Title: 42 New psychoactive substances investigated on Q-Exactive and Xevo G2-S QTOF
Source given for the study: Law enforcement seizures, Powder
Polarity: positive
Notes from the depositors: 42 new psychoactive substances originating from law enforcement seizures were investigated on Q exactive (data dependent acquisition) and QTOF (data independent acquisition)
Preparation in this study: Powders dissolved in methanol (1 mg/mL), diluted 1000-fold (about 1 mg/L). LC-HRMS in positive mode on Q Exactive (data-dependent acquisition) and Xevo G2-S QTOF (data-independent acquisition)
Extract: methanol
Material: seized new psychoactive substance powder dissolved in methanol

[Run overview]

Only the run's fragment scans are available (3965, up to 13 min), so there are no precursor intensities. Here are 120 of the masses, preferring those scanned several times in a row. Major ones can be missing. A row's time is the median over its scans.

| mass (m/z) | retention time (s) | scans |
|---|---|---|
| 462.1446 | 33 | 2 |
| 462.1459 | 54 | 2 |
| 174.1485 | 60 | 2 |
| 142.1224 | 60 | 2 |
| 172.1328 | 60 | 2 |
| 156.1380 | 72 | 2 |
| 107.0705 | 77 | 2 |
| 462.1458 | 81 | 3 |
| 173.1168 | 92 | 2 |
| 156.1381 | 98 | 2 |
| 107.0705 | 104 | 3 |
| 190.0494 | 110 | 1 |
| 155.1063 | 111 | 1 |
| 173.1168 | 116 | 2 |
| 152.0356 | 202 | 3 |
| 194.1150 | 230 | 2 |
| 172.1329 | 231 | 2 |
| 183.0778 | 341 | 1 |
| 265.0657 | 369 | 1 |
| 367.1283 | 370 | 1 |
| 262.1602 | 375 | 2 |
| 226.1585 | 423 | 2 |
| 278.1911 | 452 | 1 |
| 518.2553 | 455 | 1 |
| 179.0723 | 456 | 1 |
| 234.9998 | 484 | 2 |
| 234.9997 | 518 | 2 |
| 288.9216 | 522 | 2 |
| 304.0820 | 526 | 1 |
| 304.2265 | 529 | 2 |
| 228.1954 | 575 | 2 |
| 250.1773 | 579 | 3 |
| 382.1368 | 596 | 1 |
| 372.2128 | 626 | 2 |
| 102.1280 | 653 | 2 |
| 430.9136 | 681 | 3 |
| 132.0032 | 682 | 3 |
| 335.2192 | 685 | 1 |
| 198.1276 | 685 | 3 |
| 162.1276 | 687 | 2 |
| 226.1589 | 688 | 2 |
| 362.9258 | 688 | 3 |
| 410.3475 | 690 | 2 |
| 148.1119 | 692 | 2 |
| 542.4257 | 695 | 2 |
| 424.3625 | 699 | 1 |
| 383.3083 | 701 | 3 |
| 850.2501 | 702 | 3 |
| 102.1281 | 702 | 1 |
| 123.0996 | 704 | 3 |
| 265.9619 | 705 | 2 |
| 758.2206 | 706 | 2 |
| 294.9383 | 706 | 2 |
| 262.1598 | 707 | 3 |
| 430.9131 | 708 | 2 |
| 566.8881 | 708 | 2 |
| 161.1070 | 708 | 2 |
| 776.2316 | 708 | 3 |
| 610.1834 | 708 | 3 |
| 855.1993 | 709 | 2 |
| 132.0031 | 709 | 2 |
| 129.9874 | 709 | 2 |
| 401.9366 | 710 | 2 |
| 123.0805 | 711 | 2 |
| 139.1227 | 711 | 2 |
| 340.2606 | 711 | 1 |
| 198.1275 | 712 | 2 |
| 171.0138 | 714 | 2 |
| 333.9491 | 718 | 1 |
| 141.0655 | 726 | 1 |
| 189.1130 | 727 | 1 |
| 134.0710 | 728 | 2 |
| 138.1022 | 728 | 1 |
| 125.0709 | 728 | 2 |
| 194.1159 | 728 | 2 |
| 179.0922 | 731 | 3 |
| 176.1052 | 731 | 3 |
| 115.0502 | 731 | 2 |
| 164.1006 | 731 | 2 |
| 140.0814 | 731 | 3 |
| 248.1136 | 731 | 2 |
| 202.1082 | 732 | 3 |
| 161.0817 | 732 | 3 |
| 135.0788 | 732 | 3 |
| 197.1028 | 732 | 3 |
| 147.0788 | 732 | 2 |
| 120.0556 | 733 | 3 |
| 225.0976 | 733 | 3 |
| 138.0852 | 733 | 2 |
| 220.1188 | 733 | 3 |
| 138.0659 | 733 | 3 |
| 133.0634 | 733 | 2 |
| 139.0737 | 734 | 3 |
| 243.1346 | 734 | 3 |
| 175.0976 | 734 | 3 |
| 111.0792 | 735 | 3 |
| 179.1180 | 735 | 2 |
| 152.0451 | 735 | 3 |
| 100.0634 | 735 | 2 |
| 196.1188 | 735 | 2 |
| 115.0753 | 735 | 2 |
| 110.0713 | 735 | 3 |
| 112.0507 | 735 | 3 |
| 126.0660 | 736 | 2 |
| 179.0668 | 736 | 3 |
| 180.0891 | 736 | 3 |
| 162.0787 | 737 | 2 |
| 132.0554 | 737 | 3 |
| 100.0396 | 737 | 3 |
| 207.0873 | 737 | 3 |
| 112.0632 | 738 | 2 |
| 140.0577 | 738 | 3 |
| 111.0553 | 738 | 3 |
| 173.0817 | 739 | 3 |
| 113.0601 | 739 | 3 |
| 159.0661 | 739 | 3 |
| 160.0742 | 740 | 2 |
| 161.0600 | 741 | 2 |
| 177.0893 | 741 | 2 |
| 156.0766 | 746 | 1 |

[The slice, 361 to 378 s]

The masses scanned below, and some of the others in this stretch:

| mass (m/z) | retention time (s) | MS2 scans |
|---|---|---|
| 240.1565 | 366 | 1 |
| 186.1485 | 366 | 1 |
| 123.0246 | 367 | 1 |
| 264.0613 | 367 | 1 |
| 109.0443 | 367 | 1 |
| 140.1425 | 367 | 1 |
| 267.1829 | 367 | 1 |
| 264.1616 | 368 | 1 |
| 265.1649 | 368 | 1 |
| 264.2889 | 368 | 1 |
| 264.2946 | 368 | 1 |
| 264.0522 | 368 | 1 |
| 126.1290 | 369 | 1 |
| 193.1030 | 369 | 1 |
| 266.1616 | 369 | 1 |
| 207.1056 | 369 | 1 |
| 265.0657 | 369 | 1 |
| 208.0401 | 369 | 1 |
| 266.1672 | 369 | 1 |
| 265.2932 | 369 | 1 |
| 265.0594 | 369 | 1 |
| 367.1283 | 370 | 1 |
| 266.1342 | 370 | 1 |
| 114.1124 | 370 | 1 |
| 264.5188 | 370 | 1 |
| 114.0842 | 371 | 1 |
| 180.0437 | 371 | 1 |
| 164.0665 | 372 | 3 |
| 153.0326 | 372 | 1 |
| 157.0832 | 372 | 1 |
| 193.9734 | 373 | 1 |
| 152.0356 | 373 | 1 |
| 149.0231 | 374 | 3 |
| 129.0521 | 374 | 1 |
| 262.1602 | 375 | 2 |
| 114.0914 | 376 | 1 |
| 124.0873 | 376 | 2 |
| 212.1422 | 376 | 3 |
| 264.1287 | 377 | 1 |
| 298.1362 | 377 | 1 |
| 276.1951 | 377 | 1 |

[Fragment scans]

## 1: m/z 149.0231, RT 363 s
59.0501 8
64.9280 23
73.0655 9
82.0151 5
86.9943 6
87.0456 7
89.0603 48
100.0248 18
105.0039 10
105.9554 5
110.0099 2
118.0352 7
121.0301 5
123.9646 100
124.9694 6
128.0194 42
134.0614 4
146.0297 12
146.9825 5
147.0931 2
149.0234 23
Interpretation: Tentative composition C8H5O3+. The call may need more than this one scan. Some main peaks are unassigned, so the spectrum may be mixed.

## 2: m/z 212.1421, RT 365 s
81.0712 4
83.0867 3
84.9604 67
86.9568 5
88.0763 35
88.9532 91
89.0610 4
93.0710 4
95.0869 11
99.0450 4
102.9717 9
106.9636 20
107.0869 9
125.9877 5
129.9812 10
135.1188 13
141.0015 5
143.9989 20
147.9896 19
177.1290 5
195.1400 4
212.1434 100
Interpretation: Tentative composition C13H19NNa+. This ion alone may not settle the call. Some main peaks are unassigned, so the spectrum may be mixed.

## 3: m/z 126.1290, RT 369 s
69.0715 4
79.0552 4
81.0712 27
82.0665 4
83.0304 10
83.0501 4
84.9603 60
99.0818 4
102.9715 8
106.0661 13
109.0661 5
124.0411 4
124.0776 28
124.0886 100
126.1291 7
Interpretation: Tentative composition C8H16N+. Some main peaks are unassigned, so the spectrum may be mixed.

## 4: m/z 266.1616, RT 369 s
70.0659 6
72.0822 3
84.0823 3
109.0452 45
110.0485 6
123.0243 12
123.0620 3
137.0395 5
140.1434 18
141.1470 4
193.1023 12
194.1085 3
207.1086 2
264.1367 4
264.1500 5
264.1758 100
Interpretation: Low-mass fragments fit 140.1434 C9H18N+, 70.0659 C4H8N+. No confident formula. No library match.

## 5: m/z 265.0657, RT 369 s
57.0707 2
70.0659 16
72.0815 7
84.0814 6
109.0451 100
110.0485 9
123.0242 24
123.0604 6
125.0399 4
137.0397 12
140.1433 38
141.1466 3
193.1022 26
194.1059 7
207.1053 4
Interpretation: Low-mass fragments fit 84.0814 C5H10N+, 70.0659 C4H8N+. No confident formula. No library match.

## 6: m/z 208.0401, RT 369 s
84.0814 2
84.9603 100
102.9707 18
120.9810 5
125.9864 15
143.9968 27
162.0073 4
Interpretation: Reads as inorganic or metal-containing ion.

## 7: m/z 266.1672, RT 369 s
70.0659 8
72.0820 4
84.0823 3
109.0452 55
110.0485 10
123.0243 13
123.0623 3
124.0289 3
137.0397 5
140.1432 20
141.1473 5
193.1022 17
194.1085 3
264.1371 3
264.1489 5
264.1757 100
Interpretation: Low-mass fragments fit 140.1432 C9H18N+, 70.0659 C4H8N+. No confident formula. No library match.

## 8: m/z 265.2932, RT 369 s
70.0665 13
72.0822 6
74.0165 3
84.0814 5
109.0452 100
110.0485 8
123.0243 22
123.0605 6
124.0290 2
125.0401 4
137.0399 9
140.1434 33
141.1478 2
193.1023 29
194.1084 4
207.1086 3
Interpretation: No confident formula. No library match.

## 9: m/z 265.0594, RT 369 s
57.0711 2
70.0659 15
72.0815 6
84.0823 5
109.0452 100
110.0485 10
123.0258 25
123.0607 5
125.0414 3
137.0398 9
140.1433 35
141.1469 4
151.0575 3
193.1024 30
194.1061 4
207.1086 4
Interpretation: Low-mass fragments fit 84.0823 C5H10N+, 72.0815 C4H10N+, 70.0659 C4H8N+. No confident formula. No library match.

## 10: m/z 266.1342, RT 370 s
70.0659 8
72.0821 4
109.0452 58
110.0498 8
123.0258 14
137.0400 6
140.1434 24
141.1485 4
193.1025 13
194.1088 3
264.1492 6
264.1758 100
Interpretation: Low-mass fragments fit 140.1434 C9H18N+, 70.0659 C4H8N+. No confident formula. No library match.

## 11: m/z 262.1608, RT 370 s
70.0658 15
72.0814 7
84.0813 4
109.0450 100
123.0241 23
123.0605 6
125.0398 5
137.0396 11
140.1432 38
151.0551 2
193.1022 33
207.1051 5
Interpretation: Low-mass fragments fit 72.0814 C4H10N+, 70.0658 C4H8N+. Candidate ion formulas, none certain: C16H21FNO+ 0.09. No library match.

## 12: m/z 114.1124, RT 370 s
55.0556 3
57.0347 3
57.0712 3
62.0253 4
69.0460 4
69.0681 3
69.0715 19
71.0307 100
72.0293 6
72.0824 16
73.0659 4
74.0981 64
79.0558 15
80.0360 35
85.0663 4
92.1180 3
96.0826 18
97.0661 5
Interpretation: No confident formula. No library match.

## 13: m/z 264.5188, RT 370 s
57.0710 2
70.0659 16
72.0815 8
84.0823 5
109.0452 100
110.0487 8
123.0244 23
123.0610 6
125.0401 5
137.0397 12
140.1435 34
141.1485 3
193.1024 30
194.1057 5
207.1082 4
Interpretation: No confident formula. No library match.

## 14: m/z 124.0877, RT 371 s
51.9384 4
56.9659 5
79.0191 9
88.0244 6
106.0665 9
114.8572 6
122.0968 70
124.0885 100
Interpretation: Tentative composition C6H10N3+.

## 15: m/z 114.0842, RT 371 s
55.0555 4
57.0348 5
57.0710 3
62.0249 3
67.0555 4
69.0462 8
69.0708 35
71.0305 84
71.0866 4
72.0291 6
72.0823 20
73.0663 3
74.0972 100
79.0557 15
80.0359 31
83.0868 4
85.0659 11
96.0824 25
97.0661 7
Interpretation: No confident formula. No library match.

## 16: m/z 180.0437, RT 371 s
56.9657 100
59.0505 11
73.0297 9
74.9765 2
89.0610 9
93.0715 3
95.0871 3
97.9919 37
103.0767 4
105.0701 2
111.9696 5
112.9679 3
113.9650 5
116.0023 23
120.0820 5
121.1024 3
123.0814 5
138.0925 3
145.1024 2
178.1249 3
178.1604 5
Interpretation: Likely calcium adduct ion: CaC6H10N3O+.

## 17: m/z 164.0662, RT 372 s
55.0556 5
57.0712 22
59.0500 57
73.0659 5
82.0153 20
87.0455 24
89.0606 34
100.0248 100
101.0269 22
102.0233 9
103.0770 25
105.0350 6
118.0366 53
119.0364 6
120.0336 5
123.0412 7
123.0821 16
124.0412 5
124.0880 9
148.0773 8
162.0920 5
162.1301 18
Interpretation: Likely magnesium adduct ion: MgC6H10N3O+. A better scan would help confirm this.

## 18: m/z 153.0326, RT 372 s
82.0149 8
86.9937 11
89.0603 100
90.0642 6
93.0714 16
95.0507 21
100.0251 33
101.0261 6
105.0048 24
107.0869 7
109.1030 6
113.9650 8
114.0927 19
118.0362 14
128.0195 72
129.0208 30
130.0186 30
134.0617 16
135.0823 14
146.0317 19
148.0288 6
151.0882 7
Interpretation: Low-mass fragments fit 89.0603 C4H9O2+. No confident formula. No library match.

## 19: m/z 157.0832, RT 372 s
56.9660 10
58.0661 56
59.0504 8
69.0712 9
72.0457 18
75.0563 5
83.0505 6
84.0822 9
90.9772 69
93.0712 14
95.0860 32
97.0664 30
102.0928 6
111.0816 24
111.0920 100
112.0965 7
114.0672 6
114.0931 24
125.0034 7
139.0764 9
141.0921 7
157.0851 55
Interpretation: Low-mass fragments fit 111.0920 C6H11N2+, 59.0504 C3H7O+. No confident formula. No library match.

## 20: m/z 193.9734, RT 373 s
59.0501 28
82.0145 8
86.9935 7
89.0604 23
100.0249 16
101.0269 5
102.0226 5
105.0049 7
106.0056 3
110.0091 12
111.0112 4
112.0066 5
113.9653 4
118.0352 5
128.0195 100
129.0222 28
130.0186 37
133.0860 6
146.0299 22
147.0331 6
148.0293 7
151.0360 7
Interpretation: No confident formula. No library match.

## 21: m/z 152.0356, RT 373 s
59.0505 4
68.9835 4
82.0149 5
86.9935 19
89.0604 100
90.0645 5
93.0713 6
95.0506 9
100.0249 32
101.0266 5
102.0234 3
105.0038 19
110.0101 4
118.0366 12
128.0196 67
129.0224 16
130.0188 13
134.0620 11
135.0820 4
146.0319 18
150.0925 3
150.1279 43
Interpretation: Low-mass fragments fit 89.0604 C4H9O2+. No confident formula. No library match.

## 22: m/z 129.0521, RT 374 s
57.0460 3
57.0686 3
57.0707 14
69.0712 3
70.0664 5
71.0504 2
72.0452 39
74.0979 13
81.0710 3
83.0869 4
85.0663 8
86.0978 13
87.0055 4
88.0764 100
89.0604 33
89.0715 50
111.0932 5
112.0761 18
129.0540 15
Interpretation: Low-mass fragments fit 89.0604 C4H9O2+, 72.0452 C3H6NO+, 57.0707 C4H9+. No confident formula. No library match.

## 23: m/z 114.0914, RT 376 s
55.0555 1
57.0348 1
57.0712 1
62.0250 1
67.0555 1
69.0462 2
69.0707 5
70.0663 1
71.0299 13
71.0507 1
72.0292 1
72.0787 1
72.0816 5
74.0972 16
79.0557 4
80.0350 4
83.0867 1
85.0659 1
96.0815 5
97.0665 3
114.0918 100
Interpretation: Likely formula C6H11NO ([M+H]+, ion C6H12NO+).
Ranked candidates for C6H11NO [M+H]+: Caprolactam, OC1=NCCCCC1, p=0.39; azepan-4-one, O=C1CCCNCC1, p=0.03; 2-Acetylpyrrolidine, CC(=O)C1CCCN1, p=0.03; none of these, p=0.55
Peak assignments: 55.0555 C4H7+; 57.0348 C3H5O+; 57.0712 C4H9+; 67.0555 C5H7+; 69.0707 C5H9+; 70.0663 C4H8N+; 72.0816 C4H10N+; 79.0557 C6H7+; 85.0659 C5H9O+; 96.0815 C6H10N+; 97.0665 C6H9O+; 114.0918 precursor

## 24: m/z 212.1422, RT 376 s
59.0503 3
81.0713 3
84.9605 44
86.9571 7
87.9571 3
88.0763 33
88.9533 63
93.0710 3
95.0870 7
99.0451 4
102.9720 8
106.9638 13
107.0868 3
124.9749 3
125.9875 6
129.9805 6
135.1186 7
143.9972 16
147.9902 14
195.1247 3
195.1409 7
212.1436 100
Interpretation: Tentative composition C13H19NNa+. This ion alone may not settle the call. Some main peaks are unassigned, so the spectrum may be mixed.

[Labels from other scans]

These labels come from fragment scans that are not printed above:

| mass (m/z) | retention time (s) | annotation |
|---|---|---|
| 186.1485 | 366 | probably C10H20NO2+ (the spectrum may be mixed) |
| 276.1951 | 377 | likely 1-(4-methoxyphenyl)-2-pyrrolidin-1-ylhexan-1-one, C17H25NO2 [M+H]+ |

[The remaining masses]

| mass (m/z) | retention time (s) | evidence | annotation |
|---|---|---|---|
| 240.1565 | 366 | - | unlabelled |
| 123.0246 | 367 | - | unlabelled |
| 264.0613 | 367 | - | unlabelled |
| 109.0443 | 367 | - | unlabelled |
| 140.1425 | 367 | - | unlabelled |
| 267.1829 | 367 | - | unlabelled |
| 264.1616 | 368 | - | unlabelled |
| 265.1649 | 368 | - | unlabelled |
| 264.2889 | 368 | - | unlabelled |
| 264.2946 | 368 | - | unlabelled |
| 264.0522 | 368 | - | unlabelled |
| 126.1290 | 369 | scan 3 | tentatively C8H16N+ (the spectrum may be mixed) |
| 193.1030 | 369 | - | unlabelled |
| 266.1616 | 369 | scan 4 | unlabelled |
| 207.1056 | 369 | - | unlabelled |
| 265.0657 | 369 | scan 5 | unlabelled |
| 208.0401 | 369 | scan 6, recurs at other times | probably an inorganic or metal-containing ion (perhaps background, or a peak's tail) |
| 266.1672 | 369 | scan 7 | unlabelled |
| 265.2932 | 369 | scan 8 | unlabelled |
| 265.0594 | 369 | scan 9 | unlabelled |
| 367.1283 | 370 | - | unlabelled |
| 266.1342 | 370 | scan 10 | unlabelled |
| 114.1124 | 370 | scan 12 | unlabelled |
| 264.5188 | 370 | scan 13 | unlabelled |
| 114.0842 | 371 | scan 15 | unlabelled |
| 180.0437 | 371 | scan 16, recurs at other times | probably a calcium adduct ion (perhaps background, or a peak's tail) |
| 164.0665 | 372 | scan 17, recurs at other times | probably a magnesium adduct ion (perhaps background, or a peak's tail) |
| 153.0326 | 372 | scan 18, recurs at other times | unlabelled (perhaps background, or a peak's tail) |
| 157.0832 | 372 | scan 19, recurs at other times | unlabelled (perhaps background, or a peak's tail) |
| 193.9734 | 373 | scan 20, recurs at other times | unlabelled (perhaps background, or a peak's tail) |
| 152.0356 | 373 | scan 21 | unlabelled |
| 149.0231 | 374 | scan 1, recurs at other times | tentatively C8H5O3+ (the spectrum may be mixed) (perhaps background, or a peak's tail) |
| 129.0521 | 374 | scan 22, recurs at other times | unlabelled (perhaps background, or a peak's tail) |
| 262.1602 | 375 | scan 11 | unlabelled |
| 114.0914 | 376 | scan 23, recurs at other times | probably C6H11NO [M+H]+ (perhaps background, or a peak's tail) |
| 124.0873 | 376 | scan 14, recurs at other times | tentatively C6H10N3+ (perhaps background, or a peak's tail) |
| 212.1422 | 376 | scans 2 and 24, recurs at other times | tentatively C13H19NNa+ (the spectrum may be mixed) (perhaps background, or a peak's tail) |
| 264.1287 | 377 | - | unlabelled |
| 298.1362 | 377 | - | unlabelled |